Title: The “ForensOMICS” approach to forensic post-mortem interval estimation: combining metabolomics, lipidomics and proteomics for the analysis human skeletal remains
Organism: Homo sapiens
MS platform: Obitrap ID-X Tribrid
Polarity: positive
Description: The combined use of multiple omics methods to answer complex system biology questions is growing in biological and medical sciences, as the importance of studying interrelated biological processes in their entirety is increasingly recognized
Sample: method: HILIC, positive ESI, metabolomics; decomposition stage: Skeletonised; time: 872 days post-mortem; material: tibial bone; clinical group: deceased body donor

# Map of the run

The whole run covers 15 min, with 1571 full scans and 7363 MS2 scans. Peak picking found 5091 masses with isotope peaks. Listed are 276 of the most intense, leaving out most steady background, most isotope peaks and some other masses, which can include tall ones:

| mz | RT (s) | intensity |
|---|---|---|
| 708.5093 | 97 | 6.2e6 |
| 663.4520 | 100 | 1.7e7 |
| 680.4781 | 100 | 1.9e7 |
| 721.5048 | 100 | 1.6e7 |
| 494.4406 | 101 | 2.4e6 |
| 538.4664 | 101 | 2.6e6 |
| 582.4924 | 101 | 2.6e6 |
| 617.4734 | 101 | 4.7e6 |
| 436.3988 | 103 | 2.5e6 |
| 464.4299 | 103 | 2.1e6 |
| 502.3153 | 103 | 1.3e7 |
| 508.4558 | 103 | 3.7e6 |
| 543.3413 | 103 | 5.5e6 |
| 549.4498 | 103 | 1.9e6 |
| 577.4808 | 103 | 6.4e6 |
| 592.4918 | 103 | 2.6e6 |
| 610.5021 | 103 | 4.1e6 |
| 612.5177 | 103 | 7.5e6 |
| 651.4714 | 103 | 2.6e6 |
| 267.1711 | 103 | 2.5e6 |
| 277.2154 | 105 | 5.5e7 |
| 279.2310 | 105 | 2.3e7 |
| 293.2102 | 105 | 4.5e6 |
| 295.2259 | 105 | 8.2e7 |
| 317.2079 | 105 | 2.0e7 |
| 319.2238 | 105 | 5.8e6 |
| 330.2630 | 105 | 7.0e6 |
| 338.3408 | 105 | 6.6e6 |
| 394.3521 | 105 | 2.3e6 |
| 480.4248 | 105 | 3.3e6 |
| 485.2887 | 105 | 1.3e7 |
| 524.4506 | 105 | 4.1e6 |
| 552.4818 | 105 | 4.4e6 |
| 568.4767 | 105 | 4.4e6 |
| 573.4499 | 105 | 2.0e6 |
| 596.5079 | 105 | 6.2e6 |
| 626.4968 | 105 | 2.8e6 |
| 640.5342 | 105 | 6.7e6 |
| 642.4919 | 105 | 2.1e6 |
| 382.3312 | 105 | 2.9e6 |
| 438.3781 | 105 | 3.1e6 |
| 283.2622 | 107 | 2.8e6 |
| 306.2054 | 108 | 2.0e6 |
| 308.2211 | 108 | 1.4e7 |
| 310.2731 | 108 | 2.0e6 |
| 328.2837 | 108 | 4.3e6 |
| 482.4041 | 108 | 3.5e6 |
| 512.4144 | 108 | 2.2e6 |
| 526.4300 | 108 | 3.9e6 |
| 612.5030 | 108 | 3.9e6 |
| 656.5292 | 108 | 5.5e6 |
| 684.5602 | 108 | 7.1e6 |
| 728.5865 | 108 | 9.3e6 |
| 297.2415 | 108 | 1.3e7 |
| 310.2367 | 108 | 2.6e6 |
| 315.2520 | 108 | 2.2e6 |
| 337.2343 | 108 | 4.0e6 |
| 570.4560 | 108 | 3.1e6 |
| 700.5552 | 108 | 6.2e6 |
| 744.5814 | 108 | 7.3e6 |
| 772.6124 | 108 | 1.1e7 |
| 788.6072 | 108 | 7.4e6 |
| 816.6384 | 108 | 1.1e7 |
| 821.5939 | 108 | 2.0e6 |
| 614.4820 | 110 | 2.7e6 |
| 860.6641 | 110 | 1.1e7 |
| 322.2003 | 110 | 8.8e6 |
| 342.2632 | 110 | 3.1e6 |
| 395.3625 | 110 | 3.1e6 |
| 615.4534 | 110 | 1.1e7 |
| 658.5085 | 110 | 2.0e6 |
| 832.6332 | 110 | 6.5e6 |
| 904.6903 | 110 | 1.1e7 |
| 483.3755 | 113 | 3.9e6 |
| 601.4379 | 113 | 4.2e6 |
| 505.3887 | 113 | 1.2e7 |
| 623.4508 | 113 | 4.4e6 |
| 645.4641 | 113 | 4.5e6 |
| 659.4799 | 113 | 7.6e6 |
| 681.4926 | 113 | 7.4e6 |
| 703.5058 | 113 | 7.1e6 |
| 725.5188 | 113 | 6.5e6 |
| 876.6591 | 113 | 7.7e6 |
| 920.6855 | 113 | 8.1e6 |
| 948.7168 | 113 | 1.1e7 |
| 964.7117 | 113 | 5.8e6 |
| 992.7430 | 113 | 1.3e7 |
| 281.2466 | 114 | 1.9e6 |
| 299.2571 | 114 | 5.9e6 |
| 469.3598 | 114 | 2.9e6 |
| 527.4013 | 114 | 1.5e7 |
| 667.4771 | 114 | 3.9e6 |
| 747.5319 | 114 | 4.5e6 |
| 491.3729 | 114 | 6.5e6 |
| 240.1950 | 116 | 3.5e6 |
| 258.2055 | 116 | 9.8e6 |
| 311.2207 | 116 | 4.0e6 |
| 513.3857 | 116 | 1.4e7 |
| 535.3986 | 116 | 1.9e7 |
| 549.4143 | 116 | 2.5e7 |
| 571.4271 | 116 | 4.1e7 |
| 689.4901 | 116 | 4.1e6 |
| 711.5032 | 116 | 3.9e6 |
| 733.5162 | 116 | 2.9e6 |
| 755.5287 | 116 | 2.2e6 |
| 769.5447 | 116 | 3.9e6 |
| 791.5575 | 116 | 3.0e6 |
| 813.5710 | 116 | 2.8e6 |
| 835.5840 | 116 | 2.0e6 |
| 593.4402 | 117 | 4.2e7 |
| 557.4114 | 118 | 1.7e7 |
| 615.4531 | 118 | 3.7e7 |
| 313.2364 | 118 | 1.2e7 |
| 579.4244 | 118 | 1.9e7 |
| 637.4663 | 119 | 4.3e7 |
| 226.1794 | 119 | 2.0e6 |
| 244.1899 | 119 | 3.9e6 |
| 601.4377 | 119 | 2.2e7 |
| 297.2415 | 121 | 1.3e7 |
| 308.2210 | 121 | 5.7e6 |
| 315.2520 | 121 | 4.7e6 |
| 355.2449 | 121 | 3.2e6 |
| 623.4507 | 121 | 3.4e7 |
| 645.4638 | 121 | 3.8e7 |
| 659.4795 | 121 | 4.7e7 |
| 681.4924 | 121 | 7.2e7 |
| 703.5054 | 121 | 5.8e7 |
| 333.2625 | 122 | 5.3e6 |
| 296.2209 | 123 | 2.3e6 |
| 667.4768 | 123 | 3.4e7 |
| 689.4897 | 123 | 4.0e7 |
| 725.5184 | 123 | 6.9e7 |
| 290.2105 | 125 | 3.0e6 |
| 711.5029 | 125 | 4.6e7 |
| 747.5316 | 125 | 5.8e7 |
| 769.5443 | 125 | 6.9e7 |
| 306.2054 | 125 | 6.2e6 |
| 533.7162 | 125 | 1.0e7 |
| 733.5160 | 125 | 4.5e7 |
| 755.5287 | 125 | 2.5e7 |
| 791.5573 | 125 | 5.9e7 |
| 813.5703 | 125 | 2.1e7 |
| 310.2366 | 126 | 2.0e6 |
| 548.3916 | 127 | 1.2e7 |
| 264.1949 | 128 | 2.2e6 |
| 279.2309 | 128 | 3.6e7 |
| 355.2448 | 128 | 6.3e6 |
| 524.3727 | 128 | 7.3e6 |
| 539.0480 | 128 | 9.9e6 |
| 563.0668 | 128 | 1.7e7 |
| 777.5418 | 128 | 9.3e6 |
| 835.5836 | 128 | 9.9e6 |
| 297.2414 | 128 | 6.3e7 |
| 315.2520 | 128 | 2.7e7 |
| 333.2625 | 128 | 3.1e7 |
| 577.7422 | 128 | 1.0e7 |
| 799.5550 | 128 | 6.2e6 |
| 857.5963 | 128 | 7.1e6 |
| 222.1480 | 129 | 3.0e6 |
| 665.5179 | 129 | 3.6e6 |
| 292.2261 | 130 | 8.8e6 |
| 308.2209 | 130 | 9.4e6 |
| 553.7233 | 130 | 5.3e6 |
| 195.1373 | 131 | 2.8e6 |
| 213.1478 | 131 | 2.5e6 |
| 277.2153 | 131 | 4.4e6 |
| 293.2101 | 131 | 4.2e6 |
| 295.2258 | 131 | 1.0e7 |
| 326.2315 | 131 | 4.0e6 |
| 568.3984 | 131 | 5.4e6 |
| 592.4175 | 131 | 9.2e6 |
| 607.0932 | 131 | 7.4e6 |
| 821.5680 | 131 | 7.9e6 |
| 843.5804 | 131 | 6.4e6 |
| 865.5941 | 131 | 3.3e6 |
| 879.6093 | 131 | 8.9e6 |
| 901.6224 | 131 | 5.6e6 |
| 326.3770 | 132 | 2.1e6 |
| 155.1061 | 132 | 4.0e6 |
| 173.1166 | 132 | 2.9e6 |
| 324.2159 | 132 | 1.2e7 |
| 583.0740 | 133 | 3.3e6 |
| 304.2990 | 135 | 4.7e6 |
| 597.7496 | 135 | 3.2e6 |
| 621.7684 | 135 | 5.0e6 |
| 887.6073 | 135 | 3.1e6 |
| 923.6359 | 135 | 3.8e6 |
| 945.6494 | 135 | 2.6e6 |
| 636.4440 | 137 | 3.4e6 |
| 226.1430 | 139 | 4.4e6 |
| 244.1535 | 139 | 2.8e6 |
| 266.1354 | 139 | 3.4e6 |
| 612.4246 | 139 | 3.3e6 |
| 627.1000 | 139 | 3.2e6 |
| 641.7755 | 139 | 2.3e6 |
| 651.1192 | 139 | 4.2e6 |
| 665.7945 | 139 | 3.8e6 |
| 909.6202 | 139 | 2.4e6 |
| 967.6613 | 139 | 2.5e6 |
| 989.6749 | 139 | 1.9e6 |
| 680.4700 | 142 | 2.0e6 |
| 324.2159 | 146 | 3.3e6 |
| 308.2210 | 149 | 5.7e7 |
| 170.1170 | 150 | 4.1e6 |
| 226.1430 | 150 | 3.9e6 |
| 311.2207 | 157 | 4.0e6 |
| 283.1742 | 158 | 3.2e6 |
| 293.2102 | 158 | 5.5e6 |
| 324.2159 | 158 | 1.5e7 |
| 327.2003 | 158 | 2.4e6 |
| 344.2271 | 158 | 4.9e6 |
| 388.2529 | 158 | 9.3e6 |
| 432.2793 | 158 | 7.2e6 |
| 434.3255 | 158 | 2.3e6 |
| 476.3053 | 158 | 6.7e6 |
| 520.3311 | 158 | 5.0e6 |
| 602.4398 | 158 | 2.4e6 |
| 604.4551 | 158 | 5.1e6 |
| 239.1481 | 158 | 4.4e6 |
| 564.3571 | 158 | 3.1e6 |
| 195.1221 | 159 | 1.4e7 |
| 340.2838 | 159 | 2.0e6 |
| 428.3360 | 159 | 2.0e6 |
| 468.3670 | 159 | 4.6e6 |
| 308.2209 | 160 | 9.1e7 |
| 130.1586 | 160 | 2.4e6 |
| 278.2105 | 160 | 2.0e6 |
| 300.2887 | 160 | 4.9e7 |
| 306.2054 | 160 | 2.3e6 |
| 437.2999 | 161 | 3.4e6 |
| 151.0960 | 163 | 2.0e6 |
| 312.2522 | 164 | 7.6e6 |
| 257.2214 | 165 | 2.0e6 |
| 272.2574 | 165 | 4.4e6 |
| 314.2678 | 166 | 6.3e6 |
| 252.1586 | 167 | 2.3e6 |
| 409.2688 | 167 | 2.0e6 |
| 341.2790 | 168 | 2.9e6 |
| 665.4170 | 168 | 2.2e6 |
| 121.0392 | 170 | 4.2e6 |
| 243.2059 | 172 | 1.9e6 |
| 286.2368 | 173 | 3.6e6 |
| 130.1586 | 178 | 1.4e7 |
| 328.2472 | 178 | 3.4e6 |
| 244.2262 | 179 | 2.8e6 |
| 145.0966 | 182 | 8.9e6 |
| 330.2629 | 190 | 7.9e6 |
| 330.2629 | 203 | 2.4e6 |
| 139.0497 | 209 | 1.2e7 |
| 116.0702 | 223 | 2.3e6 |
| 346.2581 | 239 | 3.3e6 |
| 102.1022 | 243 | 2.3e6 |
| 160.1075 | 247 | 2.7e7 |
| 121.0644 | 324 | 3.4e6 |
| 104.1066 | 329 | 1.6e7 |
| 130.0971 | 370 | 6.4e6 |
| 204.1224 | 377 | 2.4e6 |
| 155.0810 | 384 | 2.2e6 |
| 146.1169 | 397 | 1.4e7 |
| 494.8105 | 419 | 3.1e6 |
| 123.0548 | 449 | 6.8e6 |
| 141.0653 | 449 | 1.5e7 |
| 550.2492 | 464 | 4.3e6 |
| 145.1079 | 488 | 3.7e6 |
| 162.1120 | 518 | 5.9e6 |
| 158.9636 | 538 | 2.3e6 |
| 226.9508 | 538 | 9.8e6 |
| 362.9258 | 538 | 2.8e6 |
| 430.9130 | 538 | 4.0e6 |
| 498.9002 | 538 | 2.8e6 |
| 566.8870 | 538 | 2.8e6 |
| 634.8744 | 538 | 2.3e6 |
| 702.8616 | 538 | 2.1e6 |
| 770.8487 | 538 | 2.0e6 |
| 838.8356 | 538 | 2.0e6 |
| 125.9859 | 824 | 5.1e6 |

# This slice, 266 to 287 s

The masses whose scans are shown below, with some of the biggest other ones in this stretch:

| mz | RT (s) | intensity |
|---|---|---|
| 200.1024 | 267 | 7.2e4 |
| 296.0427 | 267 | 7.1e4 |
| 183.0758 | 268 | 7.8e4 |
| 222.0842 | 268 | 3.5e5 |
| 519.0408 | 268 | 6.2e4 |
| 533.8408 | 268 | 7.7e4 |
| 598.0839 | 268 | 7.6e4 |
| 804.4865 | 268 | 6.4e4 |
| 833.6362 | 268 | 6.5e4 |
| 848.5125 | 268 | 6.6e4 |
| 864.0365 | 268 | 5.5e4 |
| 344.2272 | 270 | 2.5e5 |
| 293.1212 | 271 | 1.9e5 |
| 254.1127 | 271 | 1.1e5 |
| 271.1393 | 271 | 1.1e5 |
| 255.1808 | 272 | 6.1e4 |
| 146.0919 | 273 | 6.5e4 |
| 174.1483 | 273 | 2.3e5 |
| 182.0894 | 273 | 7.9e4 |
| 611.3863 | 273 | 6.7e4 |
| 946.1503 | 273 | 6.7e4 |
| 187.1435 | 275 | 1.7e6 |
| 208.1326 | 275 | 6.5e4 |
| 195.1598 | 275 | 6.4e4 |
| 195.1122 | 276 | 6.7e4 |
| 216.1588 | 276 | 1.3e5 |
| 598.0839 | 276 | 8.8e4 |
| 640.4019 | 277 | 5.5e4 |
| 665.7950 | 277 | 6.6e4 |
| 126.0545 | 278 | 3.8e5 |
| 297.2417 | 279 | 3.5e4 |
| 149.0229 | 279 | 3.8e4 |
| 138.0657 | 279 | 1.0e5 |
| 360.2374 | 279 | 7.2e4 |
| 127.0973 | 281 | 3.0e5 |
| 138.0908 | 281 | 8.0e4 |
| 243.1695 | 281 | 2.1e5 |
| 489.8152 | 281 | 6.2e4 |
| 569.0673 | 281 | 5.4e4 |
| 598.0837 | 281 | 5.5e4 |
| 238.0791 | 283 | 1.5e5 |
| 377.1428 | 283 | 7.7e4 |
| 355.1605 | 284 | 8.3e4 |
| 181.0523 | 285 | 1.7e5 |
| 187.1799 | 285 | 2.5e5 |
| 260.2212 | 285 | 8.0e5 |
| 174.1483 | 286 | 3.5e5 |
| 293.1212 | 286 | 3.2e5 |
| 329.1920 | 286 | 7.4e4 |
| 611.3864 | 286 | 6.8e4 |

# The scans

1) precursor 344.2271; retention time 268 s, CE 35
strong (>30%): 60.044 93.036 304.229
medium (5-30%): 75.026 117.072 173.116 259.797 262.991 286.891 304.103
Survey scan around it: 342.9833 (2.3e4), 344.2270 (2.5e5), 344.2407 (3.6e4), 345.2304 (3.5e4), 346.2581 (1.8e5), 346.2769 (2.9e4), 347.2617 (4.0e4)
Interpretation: Formula: undetermined. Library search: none.

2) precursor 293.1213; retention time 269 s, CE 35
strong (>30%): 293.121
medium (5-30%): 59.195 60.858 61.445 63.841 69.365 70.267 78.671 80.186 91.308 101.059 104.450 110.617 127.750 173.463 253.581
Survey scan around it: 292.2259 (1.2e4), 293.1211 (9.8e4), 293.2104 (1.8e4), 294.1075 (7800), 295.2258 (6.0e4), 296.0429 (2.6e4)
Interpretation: Ion formula probably C11H18N4NaO4+. This scan alone may not settle the call.

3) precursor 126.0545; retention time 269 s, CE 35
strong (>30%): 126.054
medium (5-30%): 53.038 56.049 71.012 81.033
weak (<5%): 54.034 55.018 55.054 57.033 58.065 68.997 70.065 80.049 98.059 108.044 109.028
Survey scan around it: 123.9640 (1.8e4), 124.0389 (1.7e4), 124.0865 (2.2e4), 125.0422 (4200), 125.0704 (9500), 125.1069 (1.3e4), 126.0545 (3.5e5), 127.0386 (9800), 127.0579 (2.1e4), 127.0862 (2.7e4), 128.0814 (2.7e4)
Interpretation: Composition C6H8NO2+; not identified further. (p = 1.00).
Peaks:
53.038: C4H5+ (C2H3NO2 lost)
54.034: C3H4N+ (C3H4O2 lost)
55.018: C3H3O+ (C3H5NO lost)
55.054: C4H7+ (C2HNO2 lost)
56.049: C3H6N+ (C3H2O2 lost)
57.033: C3H5O+ (C3H3NO lost)
68.997: C3HO2+ (C3H7N lost)
70.065: C4H8N+ (C2O2 lost)
71.012: C3H3O2+ (C3H5N lost)
80.049: C5H6N+ (CH2O2 lost)
81.033: C5H5O+ (CH3NO lost)
98.059: C5H8NO+ (CO lost)
108.044: C6H6NO+ (H2O lost)
109.028: C6H5O2+ (NH3 lost)
126.054: precursor

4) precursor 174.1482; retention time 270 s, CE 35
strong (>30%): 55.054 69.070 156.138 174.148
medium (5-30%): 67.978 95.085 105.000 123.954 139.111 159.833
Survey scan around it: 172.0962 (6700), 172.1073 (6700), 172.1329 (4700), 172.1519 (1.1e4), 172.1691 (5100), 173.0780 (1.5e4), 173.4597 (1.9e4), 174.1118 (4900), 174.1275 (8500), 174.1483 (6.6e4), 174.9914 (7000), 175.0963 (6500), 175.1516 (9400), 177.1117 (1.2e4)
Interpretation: Composition C9H20NO2+; not identified further. (p = 1.00).
Peaks:
55.054: C4H7+ (C5H13NO2 lost)
69.070: C5H9+ (C4H11NO2 lost)
95.085: C7H11+
139.111: C9H15O+ (H2O + NH3 lost)
156.138: C9H18NO+ (H2O lost)
174.148: precursor

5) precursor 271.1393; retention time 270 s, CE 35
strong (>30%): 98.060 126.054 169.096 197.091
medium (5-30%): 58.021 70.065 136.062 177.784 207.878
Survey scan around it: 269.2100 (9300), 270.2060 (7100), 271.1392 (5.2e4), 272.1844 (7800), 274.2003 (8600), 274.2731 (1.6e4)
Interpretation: C11H19N4O4+; most likely C11H18N4O4 as [M+H]+. No structure assigned. (p = 0.98). Class: Carboxylic acids and derivatives.
Chance of each structure for C11H18N4O4 [M+H]+:
15% CC(NC(=O)C1CCCN1C=O)C(=O)NCC(N)=O (in silico)
85% other
Peaks:
70.065: C4H8N+
98.060: C5H8NO+ (C6H11N3O3 lost)
126.054: C6H8NO2+ (C5H11N3O2 lost)
169.096: C8H13N2O2+ (C3H6N2O2 lost)
197.091: C9H13N2O3+ (C2H6N2O lost)

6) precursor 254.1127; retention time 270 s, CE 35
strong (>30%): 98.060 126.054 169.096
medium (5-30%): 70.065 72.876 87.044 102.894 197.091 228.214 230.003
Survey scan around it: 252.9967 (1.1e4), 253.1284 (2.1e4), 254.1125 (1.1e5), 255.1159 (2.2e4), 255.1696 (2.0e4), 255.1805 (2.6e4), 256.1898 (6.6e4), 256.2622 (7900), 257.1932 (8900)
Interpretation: Composition C11H16N3O4+; not identified further. (p = 0.99).
Peaks:
70.065: C4H8N+ (C7H8N2O4 lost)
87.044: C4H7O2+ (C7H9N3O2 lost)
98.060: C5H8NO+ (C6H8N2O3 lost)
126.054: C6H8NO2+ (C5H8N2O2 lost)
169.096: C8H13N2O2+ (C3H3NO2 lost)
197.091: C9H13N2O3+ (C2H3NO lost)

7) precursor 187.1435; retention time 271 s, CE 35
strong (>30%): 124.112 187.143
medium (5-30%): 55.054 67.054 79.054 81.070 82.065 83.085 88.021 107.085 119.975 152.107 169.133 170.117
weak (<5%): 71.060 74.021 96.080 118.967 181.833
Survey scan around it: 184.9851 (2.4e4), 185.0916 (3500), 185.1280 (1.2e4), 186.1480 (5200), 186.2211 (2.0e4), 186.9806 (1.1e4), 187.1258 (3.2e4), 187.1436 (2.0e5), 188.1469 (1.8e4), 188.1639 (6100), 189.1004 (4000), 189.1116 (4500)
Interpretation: C9H19N2O2+; most likely C9H18N2O2 as [M+H]+. No structure assigned. (p = 0.95).
Chance of each structure for C9H18N2O2 [M+H]+:
12% N=C(N)CCCCCCCC(=O)O (in silico)
8% 8-amino-8-imino-2-methyloctanoic acid, CC(CCCCCC(=N)N)C(=O)O
6% 2-amino-8-iminononanoic acid, CC(=N)CCCCCC(N)C(=O)O
4% 7-amino-2-ethyl-7-iminoheptanoic acid, CCC(CCCCC(=N)N)C(=O)O
3% 6-amino-6-imino-2-propylhexanoic acid, CCCC(CCCC(=N)N)C(=O)O
67% other
Peaks:
55.054: C4H7+ (C5H12N2O2 lost)
67.054: C5H7+ (C4H12N2O2 lost)
71.060: C3H7N2+ (C6H12O2 lost)
79.054: C6H7+
81.070: C6H9+ (C3H10N2O2 lost)
82.065: C5H8N+ (C4H11NO2 lost)
83.085: C6H11+ (C3H8N2O2 lost)
96.080: C6H10N+ (C3H9NO2 lost)
107.085: C8H11+
124.112: C8H14N+ (CH5NO2 lost)
152.107: C9H14NO+ (H2O + NH3 lost)
169.133: C9H17N2O+ (H2O lost)
170.117: C9H16NO2+ (NH3 lost)
187.143: precursor

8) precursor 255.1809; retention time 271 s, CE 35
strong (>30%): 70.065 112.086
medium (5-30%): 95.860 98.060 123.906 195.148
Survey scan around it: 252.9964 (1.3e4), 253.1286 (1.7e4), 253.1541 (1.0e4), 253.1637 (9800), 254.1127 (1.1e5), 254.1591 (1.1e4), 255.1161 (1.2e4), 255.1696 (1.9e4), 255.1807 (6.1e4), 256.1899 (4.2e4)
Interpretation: Composition C12H23N4O2+; not identified further. (p = 0.96).
Peaks:
70.065: C4H8N+ (C8H15N3O2 lost)
98.060: C5H8NO+ (C7H15N3O lost)
112.086: C5H10N3+ (C7H13NO2 lost)
195.148: C11H19N2O+ (CH4N2O lost)

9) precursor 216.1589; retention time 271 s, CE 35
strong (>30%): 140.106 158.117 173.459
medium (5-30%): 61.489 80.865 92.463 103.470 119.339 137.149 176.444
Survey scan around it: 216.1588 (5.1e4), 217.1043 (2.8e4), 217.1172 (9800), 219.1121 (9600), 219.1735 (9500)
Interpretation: Composition C11H22NO3+; not identified further. Some main peaks are unassigned, so the spectrum may be mixed.

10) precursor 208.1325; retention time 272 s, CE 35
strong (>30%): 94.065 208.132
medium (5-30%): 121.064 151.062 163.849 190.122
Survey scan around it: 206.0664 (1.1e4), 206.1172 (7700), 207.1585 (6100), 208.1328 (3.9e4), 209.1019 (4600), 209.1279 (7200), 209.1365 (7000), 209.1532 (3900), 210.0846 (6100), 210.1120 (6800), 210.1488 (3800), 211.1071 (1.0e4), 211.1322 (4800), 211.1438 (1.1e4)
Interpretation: Composition C12H18NO2+; not identified further. (p = 0.98).
Peaks:
94.065: C6H8N+ (C6H10O2 lost)
121.064: C8H9O+ (C4H9NO lost)
151.062: C8H9NO2+•
190.122: C12H16NO+ (H2O lost)
208.132: precursor

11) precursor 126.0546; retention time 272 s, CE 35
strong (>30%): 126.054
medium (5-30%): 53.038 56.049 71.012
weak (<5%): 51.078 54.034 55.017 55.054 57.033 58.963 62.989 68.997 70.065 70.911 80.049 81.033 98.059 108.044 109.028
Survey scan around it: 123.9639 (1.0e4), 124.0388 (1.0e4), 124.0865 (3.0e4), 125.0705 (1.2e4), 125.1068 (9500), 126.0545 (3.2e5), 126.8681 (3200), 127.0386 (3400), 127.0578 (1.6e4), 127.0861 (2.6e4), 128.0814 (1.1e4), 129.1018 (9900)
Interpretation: Composition C6H8NO2+; not identified further. (p = 1.00).
Peaks:
53.038: C4H5+ (C2H3NO2 lost)
54.034: C3H4N+ (C3H4O2 lost)
55.017: C3H3O+ (C3H5NO lost)
55.054: C4H7+ (C2HNO2 lost)
56.049: C3H6N+ (C3H2O2 lost)
57.033: C3H5O+ (C3H3NO lost)
68.997: C3HO2+ (C3H7N lost)
70.065: C4H8N+ (C2O2 lost)
71.012: C3H3O2+ (C3H5N lost)
80.049: C5H6N+ (CH2O2 lost)
81.033: C5H5O+ (CH3NO lost)
98.059: C5H8NO+ (CO lost)
108.044: C6H6NO+ (H2O lost)
109.028: C6H5O2+ (NH3 lost)
126.054: precursor

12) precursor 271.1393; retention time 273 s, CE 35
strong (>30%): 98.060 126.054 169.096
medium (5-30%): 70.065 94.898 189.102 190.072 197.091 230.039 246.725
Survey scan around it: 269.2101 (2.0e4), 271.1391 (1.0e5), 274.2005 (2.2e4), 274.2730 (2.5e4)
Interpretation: C11H19N4O4+; most likely C11H18N4O4 as [M+H]+. No structure assigned. (p = 0.98). Class: Carboxylic acids and derivatives.
Chance of each structure for C11H18N4O4 [M+H]+:
15% CC(NC(=O)C1CCCN1C=O)C(=O)NCC(N)=O (in silico)
85% other
Peaks:
70.065: C4H8N+
98.060: C5H8NO+ (C6H11N3O3 lost)
126.054: C6H8NO2+ (C5H11N3O2 lost)
169.096: C8H13N2O2+ (C3H6N2O2 lost)
197.091: C9H13N2O3+ (C2H6N2O lost)

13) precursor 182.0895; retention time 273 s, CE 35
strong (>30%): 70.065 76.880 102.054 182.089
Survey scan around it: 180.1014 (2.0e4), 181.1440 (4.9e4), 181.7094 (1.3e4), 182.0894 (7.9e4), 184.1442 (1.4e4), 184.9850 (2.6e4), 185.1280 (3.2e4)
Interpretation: C6H13N3NaO2+; most likely C6H13N3O2 as [M+Na]+. No structure assigned. Another ion of the same compound would help confirm this. (p = 0.90).
Peaks:
70.065: C4H8N+ (C2H5N2NaO2 lost)
102.054: C4H8NO2+ (C2H5N2Na lost)
182.089: precursor

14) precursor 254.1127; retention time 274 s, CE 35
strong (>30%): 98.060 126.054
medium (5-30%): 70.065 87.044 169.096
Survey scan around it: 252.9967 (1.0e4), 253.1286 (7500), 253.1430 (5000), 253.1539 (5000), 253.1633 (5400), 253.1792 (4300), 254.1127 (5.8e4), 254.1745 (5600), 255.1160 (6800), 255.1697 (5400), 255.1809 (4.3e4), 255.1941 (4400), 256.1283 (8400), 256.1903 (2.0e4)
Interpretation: Composition C11H16N3O4+; not identified further. (p = 0.99). Class: Carboxylic acids and derivatives.
Peaks:
70.065: C4H8N+ (C7H8N2O4 lost)
87.044: C4H7O2+ (C7H9N3O2 lost)
98.060: C5H8NO+ (C6H8N2O3 lost)
126.054: C6H8NO2+ (C5H8N2O2 lost)
169.096: C8H13N2O2+ (C3H3NO2 lost)

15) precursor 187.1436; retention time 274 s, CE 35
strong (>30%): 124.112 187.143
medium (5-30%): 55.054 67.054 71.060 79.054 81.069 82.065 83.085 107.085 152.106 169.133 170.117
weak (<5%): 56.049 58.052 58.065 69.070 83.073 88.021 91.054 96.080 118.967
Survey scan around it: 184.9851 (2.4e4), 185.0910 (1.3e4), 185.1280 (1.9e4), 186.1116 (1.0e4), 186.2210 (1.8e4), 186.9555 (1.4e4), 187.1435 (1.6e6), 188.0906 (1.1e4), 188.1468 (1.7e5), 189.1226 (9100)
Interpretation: C9H19N2O2+; most likely C9H18N2O2 as [M+H]+. No structure assigned. (p = 0.94).
Chance of each structure for C9H18N2O2 [M+H]+:
12% N=C(N)CCCCCCCC(=O)O (in silico)
8% 8-amino-8-imino-2-methyloctanoic acid, CC(CCCCCC(=N)N)C(=O)O
6% 2-amino-8-iminononanoic acid, CC(=N)CCCCCC(N)C(=O)O
4% 7-amino-2-ethyl-7-iminoheptanoic acid, CCC(CCCCC(=N)N)C(=O)O
3% 6-amino-6-imino-2-propylhexanoic acid, CCCC(CCCC(=N)N)C(=O)O
67% other
Peaks:
55.054: C4H7+ (C5H12N2O2 lost)
56.049: C3H6N+ (C6H13NO2 lost)
58.065: C3H8N+ (C6H11NO2 lost)
67.054: C5H7+ (C4H12N2O2 lost)
71.060: C3H7N2+ (C6H12O2 lost)
79.054: C6H7+
81.069: C6H9+ (C3H10N2O2 lost)
82.065: C5H8N+ (C4H11NO2 lost)
83.085: C6H11+ (C3H8N2O2 lost)
91.054: C7H7+
96.080: C6H10N+ (C3H9NO2 lost)
107.085: C8H11+
124.112: C8H14N+ (CH5NO2 lost)
152.106: C9H14NO+ (H2O + NH3 lost)
169.133: C9H17N2O+ (H2O lost)
170.117: C9H16NO2+ (NH3 lost)
187.143: precursor

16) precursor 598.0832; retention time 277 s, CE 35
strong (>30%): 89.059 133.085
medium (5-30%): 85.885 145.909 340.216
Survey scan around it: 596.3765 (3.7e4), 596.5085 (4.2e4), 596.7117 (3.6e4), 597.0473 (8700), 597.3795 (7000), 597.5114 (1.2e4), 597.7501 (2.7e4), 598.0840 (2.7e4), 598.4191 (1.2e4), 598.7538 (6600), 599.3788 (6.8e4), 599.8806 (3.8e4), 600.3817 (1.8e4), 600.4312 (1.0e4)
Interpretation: Formula: undetermined. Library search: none. The spectrum may be mixed.

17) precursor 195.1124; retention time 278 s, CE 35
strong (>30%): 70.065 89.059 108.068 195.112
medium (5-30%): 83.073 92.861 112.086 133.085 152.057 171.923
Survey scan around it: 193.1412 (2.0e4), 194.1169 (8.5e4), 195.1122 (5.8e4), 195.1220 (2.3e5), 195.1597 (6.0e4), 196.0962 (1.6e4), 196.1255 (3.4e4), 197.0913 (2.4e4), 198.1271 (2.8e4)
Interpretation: Composition C10H15N2O2+; not identified further. (p = 0.97).
Peaks:
70.065: C4H8N+ (C6H7NO2 lost)
108.068: C6H8N2+•
152.057: C7H8N2O2+•
195.112: precursor

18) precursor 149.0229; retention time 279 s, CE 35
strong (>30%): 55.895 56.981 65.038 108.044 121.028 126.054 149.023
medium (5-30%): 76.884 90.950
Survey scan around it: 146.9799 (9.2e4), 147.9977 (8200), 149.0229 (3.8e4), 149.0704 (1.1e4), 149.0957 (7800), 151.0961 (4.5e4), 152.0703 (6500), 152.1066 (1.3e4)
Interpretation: Composition C8H5O3+; not identified further. This scan alone may not settle the call. Some main peaks are unassigned, so the spectrum may be mixed.

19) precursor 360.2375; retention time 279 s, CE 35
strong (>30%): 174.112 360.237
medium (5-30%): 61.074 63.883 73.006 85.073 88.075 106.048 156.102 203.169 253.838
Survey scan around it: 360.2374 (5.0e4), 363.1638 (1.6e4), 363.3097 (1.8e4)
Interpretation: Candidate ion formulas, none certain: C18H34NO6+ 0.21. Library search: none.

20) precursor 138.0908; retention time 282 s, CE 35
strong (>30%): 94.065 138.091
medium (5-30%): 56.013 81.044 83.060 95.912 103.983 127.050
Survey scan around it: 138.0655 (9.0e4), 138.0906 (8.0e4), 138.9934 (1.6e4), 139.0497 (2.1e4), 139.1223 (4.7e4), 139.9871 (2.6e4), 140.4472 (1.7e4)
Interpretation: Composition C8H12NO+; not identified further. (p = 0.93).
Peaks:
56.013: C2H2NO+ (C6H10 lost)
94.065: C6H8N+ (C2H4O lost)
138.091: precursor

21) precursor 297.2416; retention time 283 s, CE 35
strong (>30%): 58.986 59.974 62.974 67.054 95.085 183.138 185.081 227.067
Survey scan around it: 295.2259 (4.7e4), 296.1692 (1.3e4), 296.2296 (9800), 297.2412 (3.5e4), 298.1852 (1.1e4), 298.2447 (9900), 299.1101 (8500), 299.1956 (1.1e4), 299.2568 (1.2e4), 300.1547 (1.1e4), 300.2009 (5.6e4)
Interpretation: Ion formula probably C18H33O3+. Some main peaks are unassigned, so the spectrum may be mixed.

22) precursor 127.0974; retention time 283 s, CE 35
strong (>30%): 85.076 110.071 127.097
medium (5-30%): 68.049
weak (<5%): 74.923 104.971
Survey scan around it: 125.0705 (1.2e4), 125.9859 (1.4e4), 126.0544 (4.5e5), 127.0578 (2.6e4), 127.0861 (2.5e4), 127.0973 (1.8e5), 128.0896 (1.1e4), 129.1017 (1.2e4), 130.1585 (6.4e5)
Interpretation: C5H11N4+; most likely C5H10N4 as [M+H]+. No structure assigned. (p = 0.87).
Chance of each structure for C5H10N4 [M+H]+:
49% 2-(3-cyanopropyl)guanidine, N#CCCCN=C(N)N
4% 5,6-dihydro-1H-pyridazine-2-carboximidamide, N=C(N)N1C=CCCN1
47% other
Peaks:
68.049: C4H6N+ (CH5N3 lost)
85.076: C4H9N2+ (CH2N2 lost)
110.071: C5H8N3+ (NH3 lost)
127.097: precursor

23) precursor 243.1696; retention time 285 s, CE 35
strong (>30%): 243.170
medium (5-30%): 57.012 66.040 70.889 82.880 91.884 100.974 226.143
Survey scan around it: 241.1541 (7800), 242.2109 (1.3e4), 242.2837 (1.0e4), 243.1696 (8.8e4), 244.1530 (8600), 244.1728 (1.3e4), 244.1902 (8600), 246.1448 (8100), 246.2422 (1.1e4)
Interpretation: Ion formula probably C12H23N2O3+. This scan alone may not settle the call.

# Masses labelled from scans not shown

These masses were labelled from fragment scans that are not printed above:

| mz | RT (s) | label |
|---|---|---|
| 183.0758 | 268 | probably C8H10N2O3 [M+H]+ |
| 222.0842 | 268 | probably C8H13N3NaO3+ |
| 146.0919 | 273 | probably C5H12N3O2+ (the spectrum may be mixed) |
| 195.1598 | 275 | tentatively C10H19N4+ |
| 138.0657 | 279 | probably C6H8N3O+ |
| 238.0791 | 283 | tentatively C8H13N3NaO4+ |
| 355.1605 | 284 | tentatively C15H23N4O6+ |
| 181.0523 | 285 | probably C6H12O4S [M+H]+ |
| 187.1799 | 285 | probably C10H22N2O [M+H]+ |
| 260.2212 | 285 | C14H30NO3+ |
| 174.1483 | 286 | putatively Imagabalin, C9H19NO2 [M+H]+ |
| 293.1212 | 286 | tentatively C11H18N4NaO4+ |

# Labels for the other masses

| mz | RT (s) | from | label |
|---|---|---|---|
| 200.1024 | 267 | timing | probably [M+NH4]+ of the molecule that gives 183.0758 (C8H10N2O3) |
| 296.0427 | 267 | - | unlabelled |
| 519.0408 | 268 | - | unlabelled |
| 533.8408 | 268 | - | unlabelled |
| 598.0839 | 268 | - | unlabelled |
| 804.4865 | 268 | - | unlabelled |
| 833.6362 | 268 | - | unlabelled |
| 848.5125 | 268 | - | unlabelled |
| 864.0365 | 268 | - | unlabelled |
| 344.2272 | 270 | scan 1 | unlabelled |
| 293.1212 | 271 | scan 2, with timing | probably [M+Na]+ of the molecule that gives 271.1393 (C11H18N4O4) |
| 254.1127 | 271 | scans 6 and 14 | C11H16N3O4+ |
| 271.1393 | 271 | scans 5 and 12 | probably C11H18N4O4 [M+H]+ |
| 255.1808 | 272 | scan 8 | C12H23N4O2+ |
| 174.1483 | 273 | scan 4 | C9H20NO2+ |
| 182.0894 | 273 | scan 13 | probably C6H13N3O2 [M+Na]+ |
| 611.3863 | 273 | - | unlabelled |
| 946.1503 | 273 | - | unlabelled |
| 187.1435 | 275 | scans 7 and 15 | probably C9H18N2O2 [M+H]+ |
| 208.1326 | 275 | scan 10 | C12H18NO2+ |
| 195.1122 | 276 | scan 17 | C10H15N2O2+ |
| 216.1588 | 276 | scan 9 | probably C11H22NO3+ (the spectrum may be mixed) |
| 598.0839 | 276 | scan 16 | unlabelled |
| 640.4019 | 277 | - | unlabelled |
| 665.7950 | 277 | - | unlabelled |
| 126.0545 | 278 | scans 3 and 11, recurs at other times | C6H8NO2+ (perhaps background, or a peak's tail) |
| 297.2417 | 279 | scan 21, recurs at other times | tentatively C18H33O3+ (the spectrum may be mixed) (perhaps background, or a peak's tail) |
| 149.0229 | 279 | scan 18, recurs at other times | probably C8H5O3+ (the spectrum may be mixed) (perhaps background, or a peak's tail) |
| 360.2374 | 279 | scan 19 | unlabelled |
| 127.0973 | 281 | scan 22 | probably C5H10N4 [M+H]+ |
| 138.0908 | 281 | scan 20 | C8H12NO+ |
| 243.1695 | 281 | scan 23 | tentatively C12H23N2O3+ |
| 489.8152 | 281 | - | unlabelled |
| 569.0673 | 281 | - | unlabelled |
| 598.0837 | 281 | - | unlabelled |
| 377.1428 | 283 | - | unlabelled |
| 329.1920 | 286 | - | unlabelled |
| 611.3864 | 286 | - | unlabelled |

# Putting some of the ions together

- At 268 s, 2 masses probably come from one molecule, C8H10N2O3: 183.0758 [M+H]+ and 200.1024 [M+NH4]+.
- At 271 s, 2 masses probably come from one molecule, C11H18N4O4: 271.1393 [M+H]+ and 293.1212 [M+Na]+.